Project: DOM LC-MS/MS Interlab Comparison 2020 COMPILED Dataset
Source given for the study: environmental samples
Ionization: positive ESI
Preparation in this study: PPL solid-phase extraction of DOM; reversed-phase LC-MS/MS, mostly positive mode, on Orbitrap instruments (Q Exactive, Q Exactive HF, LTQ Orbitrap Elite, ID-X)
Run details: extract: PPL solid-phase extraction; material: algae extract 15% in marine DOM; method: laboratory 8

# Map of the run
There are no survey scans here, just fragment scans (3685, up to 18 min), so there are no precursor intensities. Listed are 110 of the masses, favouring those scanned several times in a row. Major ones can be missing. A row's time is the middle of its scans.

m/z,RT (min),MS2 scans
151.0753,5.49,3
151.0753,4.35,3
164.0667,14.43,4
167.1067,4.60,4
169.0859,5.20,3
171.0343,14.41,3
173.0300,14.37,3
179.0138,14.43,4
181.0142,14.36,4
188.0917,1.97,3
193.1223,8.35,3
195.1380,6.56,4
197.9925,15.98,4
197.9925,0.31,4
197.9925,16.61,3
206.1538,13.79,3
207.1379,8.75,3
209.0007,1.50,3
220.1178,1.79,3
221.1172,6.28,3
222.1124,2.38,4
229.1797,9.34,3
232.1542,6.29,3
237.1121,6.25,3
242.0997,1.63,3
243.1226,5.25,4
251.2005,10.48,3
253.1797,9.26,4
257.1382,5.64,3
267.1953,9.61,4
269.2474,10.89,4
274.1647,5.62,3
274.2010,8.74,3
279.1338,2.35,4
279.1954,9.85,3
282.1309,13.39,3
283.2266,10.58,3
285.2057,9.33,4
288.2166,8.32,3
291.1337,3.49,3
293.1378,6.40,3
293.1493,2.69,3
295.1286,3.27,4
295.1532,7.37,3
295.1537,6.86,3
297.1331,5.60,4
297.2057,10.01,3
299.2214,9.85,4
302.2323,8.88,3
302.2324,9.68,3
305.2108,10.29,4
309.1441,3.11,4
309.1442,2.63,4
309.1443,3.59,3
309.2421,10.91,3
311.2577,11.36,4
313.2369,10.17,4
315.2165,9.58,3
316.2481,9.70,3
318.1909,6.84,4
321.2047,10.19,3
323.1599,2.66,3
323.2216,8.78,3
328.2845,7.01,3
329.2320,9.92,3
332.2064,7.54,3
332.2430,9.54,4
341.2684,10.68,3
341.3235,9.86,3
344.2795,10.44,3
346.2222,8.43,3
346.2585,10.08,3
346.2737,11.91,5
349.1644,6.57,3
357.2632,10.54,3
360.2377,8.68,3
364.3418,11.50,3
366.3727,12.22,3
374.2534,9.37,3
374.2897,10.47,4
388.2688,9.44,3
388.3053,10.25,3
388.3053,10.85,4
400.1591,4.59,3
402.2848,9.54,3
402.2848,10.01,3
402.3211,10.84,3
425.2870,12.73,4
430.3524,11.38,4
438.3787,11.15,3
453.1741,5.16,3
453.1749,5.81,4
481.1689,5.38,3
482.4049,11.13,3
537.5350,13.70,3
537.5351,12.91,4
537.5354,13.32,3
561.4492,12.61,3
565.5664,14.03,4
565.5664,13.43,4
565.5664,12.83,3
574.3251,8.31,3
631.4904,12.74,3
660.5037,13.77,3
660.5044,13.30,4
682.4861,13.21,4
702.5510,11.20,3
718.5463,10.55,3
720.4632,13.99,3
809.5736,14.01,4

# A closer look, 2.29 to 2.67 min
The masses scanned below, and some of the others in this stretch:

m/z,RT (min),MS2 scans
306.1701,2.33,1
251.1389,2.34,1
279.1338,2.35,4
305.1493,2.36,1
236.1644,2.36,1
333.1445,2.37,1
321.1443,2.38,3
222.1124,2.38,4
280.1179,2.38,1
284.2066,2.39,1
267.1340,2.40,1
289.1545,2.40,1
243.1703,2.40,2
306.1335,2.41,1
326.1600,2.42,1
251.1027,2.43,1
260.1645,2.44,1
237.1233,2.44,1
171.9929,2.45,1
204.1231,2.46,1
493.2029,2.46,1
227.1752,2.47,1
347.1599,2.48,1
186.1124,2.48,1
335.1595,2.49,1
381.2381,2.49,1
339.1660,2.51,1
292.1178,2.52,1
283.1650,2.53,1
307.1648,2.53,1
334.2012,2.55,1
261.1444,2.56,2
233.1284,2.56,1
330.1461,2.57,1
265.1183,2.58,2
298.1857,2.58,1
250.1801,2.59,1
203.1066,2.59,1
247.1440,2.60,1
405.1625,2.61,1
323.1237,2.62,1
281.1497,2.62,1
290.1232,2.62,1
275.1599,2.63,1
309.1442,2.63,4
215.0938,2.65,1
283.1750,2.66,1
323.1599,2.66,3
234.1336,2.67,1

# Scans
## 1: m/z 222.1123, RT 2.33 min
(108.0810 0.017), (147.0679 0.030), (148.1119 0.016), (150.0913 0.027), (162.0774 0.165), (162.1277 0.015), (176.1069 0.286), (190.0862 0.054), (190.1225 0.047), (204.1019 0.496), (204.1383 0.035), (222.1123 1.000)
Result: C12H16NO3+; most likely C12H15NO3 as [M+H]+. No structure assigned.
Peak formulas, by exact mass:
- m/z 150.0913 C9H12NO+ (loss of C3H4O2)
- m/z 176.1069 C11H14NO+ (loss of CH2O2)
- m/z 190.0862 C11H12NO2+ (loss of CH4O)
- m/z 204.1019 C12H14NO2+ (loss of H2O)
- m/z 222.1123 C12H16NO3+ precursor

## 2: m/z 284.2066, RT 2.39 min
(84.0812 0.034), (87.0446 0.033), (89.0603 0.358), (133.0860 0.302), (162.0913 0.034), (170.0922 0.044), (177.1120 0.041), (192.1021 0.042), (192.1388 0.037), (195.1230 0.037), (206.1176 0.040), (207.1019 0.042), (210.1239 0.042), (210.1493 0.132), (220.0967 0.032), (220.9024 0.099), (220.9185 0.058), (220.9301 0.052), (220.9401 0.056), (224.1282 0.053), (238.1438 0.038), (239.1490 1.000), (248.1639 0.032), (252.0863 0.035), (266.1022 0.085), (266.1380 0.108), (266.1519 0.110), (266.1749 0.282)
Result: C12H30NO6+; most likely C12H26O6 as [M+NH4]+. No structure assigned.
Structure candidates for C12H26O6 [M+NH4]+, most likely first:
- 3,6,9,12,15-Pentaoxaheptadecan-1-ol, CCOCCOCCOCCOCCOCCO: 0.22
- something else: 0.78
Peak formulas, by exact mass:
- m/z 89.0603 C4H9O2+
- m/z 133.0860 C6H13O3+
- m/z 239.1490 C10H23O6+ (loss of C2H7N)

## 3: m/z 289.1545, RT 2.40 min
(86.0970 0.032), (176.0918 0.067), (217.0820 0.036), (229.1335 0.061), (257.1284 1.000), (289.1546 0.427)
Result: [M+H]+ of C16H20N2O3; a weak lead is COC(=O)c1ccc(C)cc1C1=NC(C)(C(C)C)C(=O)N1 or something close to it.
Structure candidates for C16H20N2O3 [M+H]+, most likely first:
- COC(=O)c1ccc(C)cc1C1=NC(C)(C(C)C)C(=O)N1: 0.31
- Imazamethabenz methyl (meta), COC(=O)c1cc(C)ccc1C1=NC(C)(C(C)C)C(=O)N1: 0.16
- Rollipyrrole, C=CC1=C(C)C(=O)NC1(C=C1NC(=O)C(CC)=C1C)OC: 0.06
- CCC1=C(C)C(=O)NC1=Cc1[nH]c(C)c(C(=O)OC)c1C: 0.04
- something else: 0.43
Peak formulas, by exact mass:
- m/z 229.1335 C14H17N2O+ (loss of C2H4O2)
- m/z 257.1284 C15H17N2O2+ (loss of CH4O)
- m/z 289.1546 C16H21N2O3+ precursor

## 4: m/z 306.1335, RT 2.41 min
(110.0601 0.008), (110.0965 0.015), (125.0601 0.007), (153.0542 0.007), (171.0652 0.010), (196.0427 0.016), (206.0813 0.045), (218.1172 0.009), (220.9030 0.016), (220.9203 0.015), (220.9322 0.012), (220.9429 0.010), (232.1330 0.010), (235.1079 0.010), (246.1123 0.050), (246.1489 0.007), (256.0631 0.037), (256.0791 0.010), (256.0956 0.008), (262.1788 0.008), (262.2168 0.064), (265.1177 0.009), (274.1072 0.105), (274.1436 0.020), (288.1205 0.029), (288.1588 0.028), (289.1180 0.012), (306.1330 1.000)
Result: Ion formula C16H20NO5+; adduct and structure open.

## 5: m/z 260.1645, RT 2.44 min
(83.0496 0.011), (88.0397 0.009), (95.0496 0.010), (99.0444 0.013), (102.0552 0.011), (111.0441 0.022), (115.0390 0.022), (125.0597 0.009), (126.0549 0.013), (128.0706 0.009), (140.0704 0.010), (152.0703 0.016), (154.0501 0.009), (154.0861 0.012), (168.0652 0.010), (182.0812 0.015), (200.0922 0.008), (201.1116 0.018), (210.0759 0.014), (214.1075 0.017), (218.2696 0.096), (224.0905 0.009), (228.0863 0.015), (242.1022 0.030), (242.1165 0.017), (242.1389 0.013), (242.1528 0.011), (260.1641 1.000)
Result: Best ion formula, uncertain: C16H22NO2+.

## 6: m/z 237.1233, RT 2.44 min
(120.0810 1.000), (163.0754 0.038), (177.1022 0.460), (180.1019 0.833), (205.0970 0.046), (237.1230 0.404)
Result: [M+H]+ of C12H16N2O3; a weak lead is methyl (2S)-2-[(2-aminoacetyl)amino]-3-phenylpropanoate, COC(=O)C(Cc1ccccc1)NC(=O)CN or something close to it.
Structure candidates for C12H16N2O3 [M+H]+, most likely first:
- methyl (2S)-2-[(2-aminoacetyl)amino]-3-phenylpropanoate, COC(=O)C(Cc1ccccc1)NC(=O)CN: 0.44
- something else: 0.56
Peak formulas, by exact mass:
- m/z 120.0810 C8H10N+
- m/z 177.1022 C10H13N2O+ (loss of C2H4O2)
- m/z 180.1019 C10H14NO2+ (loss of C2H3NO)
- m/z 205.0970 C11H13N2O2+ (loss of CH4O)
- m/z 237.1230 C12H17N2O3+ precursor

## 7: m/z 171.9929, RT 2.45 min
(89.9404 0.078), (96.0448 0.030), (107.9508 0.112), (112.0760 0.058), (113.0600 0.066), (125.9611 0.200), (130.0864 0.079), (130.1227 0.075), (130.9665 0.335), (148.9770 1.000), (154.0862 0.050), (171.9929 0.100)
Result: Likely inorganic or metal-containing ion.

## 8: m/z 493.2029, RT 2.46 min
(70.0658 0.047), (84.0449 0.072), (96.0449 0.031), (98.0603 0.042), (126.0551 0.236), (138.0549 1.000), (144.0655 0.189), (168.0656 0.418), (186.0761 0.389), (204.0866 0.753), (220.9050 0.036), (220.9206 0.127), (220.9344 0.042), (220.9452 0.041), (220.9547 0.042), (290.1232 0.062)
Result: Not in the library, but it fragments like (NAG)(anNAM)-A (CC(=O)NC1C(OC2C3COC(O3)C(NC(C)=O)C2OC(C)C(=O)NC(C)C(=O)O)OC(CO)C(O)C1O) offset by -57.0215 = -C2H3NO. Likely C20H32N2O12, observed as [M+H]+. The formula is firmer than the structure.
Peak formulas, by exact mass:
- m/z 70.0658 C4H8N+
- m/z 84.0449 C4H6NO+
- m/z 98.0603 C5H8NO+
- m/z 126.0551 C6H8NO2+
- m/z 138.0549 C7H8NO2+
- m/z 144.0655 C6H10NO3+
- m/z 168.0656 C8H10NO3+
- m/z 186.0761 C8H12NO4+
- m/z 204.0866 C8H14NO5+
- m/z 290.1232 C12H20NO7+

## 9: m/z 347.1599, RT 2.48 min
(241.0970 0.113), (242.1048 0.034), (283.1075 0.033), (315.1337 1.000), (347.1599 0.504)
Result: [M+H]+ of C18H22N2O5; a weak lead is COc1cc(-c2nc3c(n2O)C(=O)CC(C)(C)C3)cc(OC)c1OC or something close to it.
Peak formulas, by exact mass:
- m/z 241.0970 C14H13N2O2+
- m/z 315.1337 C17H19N2O4+ (loss of CH4O)
- m/z 347.1599 C18H23N2O5+ precursor

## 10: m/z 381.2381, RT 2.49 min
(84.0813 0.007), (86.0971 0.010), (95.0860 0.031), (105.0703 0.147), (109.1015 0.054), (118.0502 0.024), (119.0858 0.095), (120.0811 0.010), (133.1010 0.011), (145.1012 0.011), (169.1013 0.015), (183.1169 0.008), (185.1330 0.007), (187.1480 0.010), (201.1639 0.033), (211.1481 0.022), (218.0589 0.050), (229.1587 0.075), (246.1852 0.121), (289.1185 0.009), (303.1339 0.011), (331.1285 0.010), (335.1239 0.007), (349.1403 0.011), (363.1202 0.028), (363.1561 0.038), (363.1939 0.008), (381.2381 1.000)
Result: Best ion formula, uncertain: C20H33N2O5+. Another ion of the same compound would help confirm this.
Peak formulas, by exact mass:
- m/z 84.0813 C5H10N+
- m/z 86.0971 C5H12N+
- m/z 95.0860 C7H11+
- m/z 105.0703 C8H9+
- m/z 109.1015 C8H13+
- m/z 118.0502 C4H8NO3+
- m/z 119.0858 C9H11+
- m/z 120.0811 C8H10N+
- m/z 133.1010 C10H13+
- m/z 145.1012 C11H13+
- m/z 169.1013 C13H13+
- m/z 183.1169 C14H15+
- m/z 185.1330 C14H17+
- m/z 187.1480 C14H19+
- m/z 201.1639 C15H21+
- m/z 229.1587 C16H21O+
- m/z 246.1852 C16H24NO+
- m/z 381.2381 C20H33N2O5+ precursor

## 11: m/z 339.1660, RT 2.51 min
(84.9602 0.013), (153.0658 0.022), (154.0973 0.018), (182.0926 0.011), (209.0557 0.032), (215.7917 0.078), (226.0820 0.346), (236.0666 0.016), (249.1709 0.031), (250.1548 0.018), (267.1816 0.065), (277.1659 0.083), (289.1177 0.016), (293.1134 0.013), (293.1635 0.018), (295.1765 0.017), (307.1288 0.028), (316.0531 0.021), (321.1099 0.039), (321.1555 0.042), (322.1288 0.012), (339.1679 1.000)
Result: Best ion formula, uncertain: C15H23N4O5+. This scan alone may not settle the call.
Peak formulas, by exact mass:
- m/z 153.0658 C7H9N2O2+
- m/z 154.0973 C7H12N3O+
- m/z 209.0557 C9H9N2O4+
- m/z 226.0820 C9H12N3O4+
- m/z 236.0666 C10H10N3O4+
- m/z 249.1709 C13H21N4O+ (loss of C2H2O4)
- m/z 250.1548 C13H20N3O2+ (loss of C2H3NO3)
- m/z 267.1816 C13H23N4O2+ (loss of C2O3)
- m/z 277.1659 C14H21N4O2+ (loss of CH2O3)
- m/z 295.1765 C14H23N4O3+ (loss of CO2)
- m/z 321.1555 C15H21N4O4+ (loss of H2O)
- m/z 339.1679 C15H23N4O5+ precursor

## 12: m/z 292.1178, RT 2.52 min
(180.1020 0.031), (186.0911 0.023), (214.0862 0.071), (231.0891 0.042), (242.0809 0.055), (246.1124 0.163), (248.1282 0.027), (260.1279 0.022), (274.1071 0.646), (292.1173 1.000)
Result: C15H18NO5+; most likely C15H17NO5 as [M+H]+. No structure assigned.
Peak formulas, by exact mass:
- m/z 180.1020 C10H14NO2+
- m/z 214.0862 C13H12NO2+ (loss of C2H6O3)
- m/z 242.0809 C14H12NO3+
- m/z 246.1124 C14H16NO3+ (loss of CH2O2)
- m/z 248.1282 C14H18NO3+ (loss of CO2)
- m/z 274.1071 C15H16NO4+ (loss of H2O)
- m/z 292.1173 C15H18NO5+ precursor

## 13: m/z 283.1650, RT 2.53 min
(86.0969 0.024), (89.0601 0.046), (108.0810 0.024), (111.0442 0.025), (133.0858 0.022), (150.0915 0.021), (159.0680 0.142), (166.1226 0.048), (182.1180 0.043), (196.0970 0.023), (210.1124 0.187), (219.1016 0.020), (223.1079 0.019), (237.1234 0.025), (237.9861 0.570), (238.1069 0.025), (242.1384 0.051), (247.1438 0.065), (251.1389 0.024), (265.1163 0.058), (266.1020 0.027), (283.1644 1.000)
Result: Best ion formula, uncertain: C14H23N2O4+. Another ion of the same compound would help confirm this.

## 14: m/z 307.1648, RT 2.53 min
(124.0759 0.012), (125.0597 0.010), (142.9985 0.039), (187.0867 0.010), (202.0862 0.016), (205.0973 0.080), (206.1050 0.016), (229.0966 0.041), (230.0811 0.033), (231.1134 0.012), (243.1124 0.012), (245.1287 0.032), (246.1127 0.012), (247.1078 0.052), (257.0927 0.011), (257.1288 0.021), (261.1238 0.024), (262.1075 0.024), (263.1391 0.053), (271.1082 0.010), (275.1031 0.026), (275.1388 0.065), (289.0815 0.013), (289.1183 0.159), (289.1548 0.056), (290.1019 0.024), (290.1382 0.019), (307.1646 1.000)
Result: Best ion formula, uncertain: C16H23N2O4+.
Peak formulas, by exact mass:
- m/z 124.0759 C7H10NO+
- m/z 125.0597 C7H9O2+
- m/z 187.0867 C11H11N2O+
- m/z 202.0862 C12H12NO2+
- m/z 205.0973 C11H13N2O2+
- m/z 229.0966 C13H13N2O2+
- m/z 230.0811 C13H12NO3+
- m/z 231.1134 C13H15N2O2+ (loss of C3H8O2)
- m/z 243.1124 C14H15N2O2+
- m/z 245.1287 C14H17N2O2+ (loss of C2H6O2)
- m/z 246.1127 C14H16NO3+ (loss of C2H7NO)
- m/z 247.1078 C13H15N2O3+ (loss of C3H8O)
- m/z 257.1288 C15H17N2O2+
- m/z 261.1238 C14H17N2O3+ (loss of C2H6O)
- m/z 262.1075 C14H16NO4+ (loss of C2H7N)
- m/z 263.1391 C14H19N2O3+ (loss of C2H4O)
- m/z 275.1388 C15H19N2O3+ (loss of CH4O)
- m/z 289.1548 C16H21N2O3+ (loss of H2O)
- m/z 307.1646 C16H23N2O4+ precursor

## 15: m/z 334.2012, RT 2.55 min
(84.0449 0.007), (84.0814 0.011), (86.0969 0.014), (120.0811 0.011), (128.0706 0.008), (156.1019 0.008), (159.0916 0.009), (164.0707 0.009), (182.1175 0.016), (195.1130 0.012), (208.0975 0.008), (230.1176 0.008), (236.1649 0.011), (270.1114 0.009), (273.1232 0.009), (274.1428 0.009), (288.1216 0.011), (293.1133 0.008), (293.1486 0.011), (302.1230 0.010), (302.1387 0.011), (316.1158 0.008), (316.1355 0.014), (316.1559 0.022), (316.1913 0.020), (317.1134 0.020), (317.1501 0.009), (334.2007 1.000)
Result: Best ion formula, uncertain: C19H28NO4+.

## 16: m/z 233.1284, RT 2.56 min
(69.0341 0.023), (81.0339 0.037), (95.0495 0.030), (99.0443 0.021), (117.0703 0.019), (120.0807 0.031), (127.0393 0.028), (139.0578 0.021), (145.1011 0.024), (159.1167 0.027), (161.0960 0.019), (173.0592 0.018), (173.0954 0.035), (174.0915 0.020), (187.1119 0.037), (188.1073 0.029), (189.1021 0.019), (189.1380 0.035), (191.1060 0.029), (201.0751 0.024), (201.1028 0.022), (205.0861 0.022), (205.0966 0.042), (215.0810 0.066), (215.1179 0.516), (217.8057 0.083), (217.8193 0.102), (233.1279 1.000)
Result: Best ion formula, uncertain: C13H17N2O2+.
Peak formulas, by exact mass:
- m/z 69.0341 C4H5O+
- m/z 81.0339 C5H5O+
- m/z 95.0495 C6H7O+
- m/z 99.0443 C5H7O2+
- m/z 120.0807 C8H10N+
- m/z 145.1011 C11H13+ (loss of C2H4N2O2)
- m/z 159.1167 C12H15+ (loss of CH2N2O2)
- m/z 188.1073 C12H14NO+ (loss of CH3NO)
- m/z 201.1028 C12H13N2O+ (loss of CH4O)
- m/z 205.0966 C11H13N2O2+ (loss of C2H4)
- m/z 215.1179 C13H15N2O+ (loss of H2O)
- m/z 233.1279 C13H17N2O2+ precursor

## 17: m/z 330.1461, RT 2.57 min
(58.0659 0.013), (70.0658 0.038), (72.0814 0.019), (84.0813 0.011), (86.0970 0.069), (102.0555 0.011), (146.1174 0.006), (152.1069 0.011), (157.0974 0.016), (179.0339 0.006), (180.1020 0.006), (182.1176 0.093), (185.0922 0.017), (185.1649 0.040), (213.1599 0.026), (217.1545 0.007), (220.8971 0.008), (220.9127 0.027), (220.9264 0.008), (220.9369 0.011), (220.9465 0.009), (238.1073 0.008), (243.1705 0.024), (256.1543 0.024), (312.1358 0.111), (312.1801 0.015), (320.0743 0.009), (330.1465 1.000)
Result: Tentative formulas, best first: C15H25NO5P+ 0.20. Losses from the precursor: H2O to 312.1358. Fragments with one fitting formula: 157.0974 C7H13N2O2+, 152.1069 C9H14NO+, 146.1174 C7H16NO2+, 102.0555 C4H8NO2+, 86.0970 C5H12N+, 84.0813 C5H10N+, 72.0814 C4H10N+.

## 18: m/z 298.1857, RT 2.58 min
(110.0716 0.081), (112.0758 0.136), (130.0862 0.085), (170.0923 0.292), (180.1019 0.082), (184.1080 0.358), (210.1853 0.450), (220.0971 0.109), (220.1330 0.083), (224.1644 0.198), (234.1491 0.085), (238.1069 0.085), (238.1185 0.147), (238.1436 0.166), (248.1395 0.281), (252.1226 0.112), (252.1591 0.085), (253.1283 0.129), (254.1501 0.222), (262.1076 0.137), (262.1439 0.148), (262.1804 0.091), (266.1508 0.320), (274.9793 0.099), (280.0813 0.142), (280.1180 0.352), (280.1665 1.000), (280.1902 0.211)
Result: Losses from the precursor: C2H7N to 253.1283. Fragments with one fitting formula: 170.0923 C7H12N3O2+.

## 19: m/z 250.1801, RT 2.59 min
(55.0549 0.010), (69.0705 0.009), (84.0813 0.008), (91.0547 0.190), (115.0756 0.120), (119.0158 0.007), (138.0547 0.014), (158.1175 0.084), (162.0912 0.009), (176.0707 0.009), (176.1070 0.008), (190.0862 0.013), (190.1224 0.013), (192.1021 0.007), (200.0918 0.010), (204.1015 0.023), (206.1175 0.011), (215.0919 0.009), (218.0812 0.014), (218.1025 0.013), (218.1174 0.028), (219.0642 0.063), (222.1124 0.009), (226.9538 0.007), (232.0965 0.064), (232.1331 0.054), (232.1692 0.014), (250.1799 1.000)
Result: C15H24NO2+; most likely C15H24NO2 as [M]+. No structure assigned.
Structure candidates for C15H24NO2 [M]+, most likely first:
- COC(=O)CCCC[N+](C)(C)Cc1ccccc1 (in silico): 0.08
- C[N+](C)(CCCCCC(=O)O)Cc1ccccc1 (in silico): 0.03
- benzyl-dimethyl-(3-propanoyloxypropyl)azanium, CCC(=O)OCCC[N+](C)(C)Cc1ccccc1: 0.03
- something else: 0.86
Peak formulas, by exact mass:
- m/z 55.0549 C4H7+
- m/z 69.0705 C5H9+
- m/z 84.0813 C5H10N+
- m/z 91.0547 C7H7+
- m/z 115.0756 C6H11O2+
- m/z 138.0547 C7H8NO2+
- m/z 158.1175 C8H16NO2+ (loss of C7H8)
- m/z 162.0912 C10H12NO+ (loss of C5H12O)
- m/z 176.1070 C11H14NO+ (loss of C4H10O)
- m/z 190.1224 C12H16NO+ (loss of C3H8O)
- m/z 206.1175 C12H16NO2+ (loss of C3H8)
- m/z 232.1692 C15H22NO+ (loss of H2O)
- m/z 250.1799 C15H24NO2+ precursor

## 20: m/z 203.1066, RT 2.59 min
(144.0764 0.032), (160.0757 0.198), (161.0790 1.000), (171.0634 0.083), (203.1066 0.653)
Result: Best ion formula, uncertain: C13H15O2+. Another ion of the same compound would help confirm this.

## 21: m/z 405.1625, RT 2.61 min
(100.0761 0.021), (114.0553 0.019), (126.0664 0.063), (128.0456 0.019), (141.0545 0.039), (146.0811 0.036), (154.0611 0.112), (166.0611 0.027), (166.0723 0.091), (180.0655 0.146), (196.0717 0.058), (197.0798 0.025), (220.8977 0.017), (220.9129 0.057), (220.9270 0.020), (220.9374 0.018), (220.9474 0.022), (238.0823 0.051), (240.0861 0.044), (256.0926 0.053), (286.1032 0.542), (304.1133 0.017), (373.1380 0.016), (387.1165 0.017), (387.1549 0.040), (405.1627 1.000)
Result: Tentative formulas, best first: C16H21N8O5+ 0.50. Fragments with one fitting formula: 166.0723 C6H8N5O+, 154.0611 C6H8N3O2+, 146.0811 C6H12NO3+, 141.0545 C7H9O3+, 126.0664 C5H8N3O+.

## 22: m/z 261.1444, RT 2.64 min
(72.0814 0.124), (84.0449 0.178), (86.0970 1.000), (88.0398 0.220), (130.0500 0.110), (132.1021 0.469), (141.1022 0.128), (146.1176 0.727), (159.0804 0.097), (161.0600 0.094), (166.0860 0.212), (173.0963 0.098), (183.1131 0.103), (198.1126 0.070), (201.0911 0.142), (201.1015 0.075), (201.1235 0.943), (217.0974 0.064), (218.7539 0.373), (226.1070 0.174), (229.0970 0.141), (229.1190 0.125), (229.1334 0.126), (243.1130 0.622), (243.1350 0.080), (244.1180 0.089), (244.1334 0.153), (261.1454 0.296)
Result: C11H21N2O5+; most likely C11H20N2O5 as [M+H]+. No structure assigned. Class: Carboxylic acids and derivatives.
Structure candidates for C11H20N2O5 [M+H]+, most likely first:
- COC(=O)C(CC(C)C)NC(=O)C(N)CC(=O)O: 0.16
- CCC(C)C(NC(=O)C(N)CC(=O)O)C(=O)OC: 0.08
- CCCC(COC(C)=O)NC(=O)C(N)CC(=O)O: 0.04
- CC(=O)OCC(NC(=O)C(N)CC(=O)O)C(C)C: 0.04
- CCCCC(NC(=O)C(N)CC(=O)O)C(=O)OC: 0.03
- something else: 0.65
Peak formulas, by exact mass:
- m/z 72.0814 C4H10N+
- m/z 84.0449 C4H6NO+
- m/z 86.0970 C5H12N+
- m/z 88.0398 C3H6NO2+
- m/z 130.0500 C5H8NO3+
- m/z 132.1021 C6H14NO2+
- m/z 141.1022 C7H13N2O+
- m/z 146.1176 C7H16NO2+
- m/z 161.0600 C10H9O2+
- m/z 166.0860 C9H12NO2+
- m/z 183.1131 C9H15N2O2+ (loss of C2H6O3)
- m/z 198.1126 C10H16NO3+ (loss of CH5NO2)
- m/z 201.1235 C9H17N2O3+ (loss of C2H4O2)
- m/z 226.1070 C11H16NO4+ (loss of H2O + NH3)
- m/z 229.1190 C10H17N2O4+ (loss of CH4O)
- m/z 243.1350 C11H19N2O4+ (loss of H2O)
- m/z 261.1454 C11H21N2O5+ precursor

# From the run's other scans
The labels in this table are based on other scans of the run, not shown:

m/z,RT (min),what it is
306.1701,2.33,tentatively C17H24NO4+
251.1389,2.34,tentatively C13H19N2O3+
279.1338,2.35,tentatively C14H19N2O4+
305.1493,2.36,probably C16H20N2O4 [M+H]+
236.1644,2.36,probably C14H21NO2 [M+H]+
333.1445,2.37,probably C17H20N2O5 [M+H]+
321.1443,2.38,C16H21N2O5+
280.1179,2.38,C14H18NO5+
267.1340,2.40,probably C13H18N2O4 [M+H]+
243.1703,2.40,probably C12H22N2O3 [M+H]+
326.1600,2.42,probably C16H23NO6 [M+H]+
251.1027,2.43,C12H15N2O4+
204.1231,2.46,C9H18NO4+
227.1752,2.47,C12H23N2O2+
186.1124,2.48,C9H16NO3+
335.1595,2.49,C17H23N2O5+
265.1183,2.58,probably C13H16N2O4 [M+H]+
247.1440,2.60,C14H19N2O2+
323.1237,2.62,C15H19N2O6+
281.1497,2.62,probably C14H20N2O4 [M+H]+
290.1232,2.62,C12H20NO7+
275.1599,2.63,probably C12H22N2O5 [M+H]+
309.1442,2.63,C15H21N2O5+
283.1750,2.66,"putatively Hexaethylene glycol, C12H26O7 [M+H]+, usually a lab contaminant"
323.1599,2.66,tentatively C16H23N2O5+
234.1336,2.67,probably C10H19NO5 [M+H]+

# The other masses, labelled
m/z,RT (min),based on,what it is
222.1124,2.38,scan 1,probably C12H15NO3 [M+H]+
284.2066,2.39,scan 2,probably C12H26O6 [M+NH4]+
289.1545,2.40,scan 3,"tentatively COC(=O)c1ccc(C)cc1C1=NC(C)(C(C)C)C(=O)N1 or an isomer, C16H20N2O3 [M+H]+"
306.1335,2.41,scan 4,probably C16H20NO5+
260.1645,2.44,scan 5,tentatively C16H22NO2+
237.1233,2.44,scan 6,"tentatively methyl (2S)-2-[(2-aminoacetyl)amino]-3-phenylpropanoate or an isomer, C12H16N2O3 [M+H]+"
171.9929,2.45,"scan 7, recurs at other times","probably an inorganic or metal-containing ion (perhaps background, or a peak's tail)"
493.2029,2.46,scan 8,probably C20H32N2O12 [M+H]+
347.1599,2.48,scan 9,"tentatively COc1cc(-c2nc3c(n2O)C(=O)CC(C)(C)C3)cc(OC)c1OC or an isomer, C18H22N2O5 [M+H]+"
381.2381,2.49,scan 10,tentatively C20H33N2O5+
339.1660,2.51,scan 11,tentatively C15H23N4O5+
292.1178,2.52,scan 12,probably C15H17NO5 [M+H]+
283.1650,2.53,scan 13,tentatively C14H23N2O4+
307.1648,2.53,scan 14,tentatively C16H23N2O4+
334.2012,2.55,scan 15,tentatively C19H28NO4+
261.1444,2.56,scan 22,probably C11H20N2O5 [M+H]+
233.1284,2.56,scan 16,tentatively C13H17N2O2+
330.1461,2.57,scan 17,unlabelled
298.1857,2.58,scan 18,unlabelled
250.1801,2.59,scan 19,probably C15H24NO2 [M]+
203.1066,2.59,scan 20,tentatively C13H15O2+
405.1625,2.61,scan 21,unlabelled
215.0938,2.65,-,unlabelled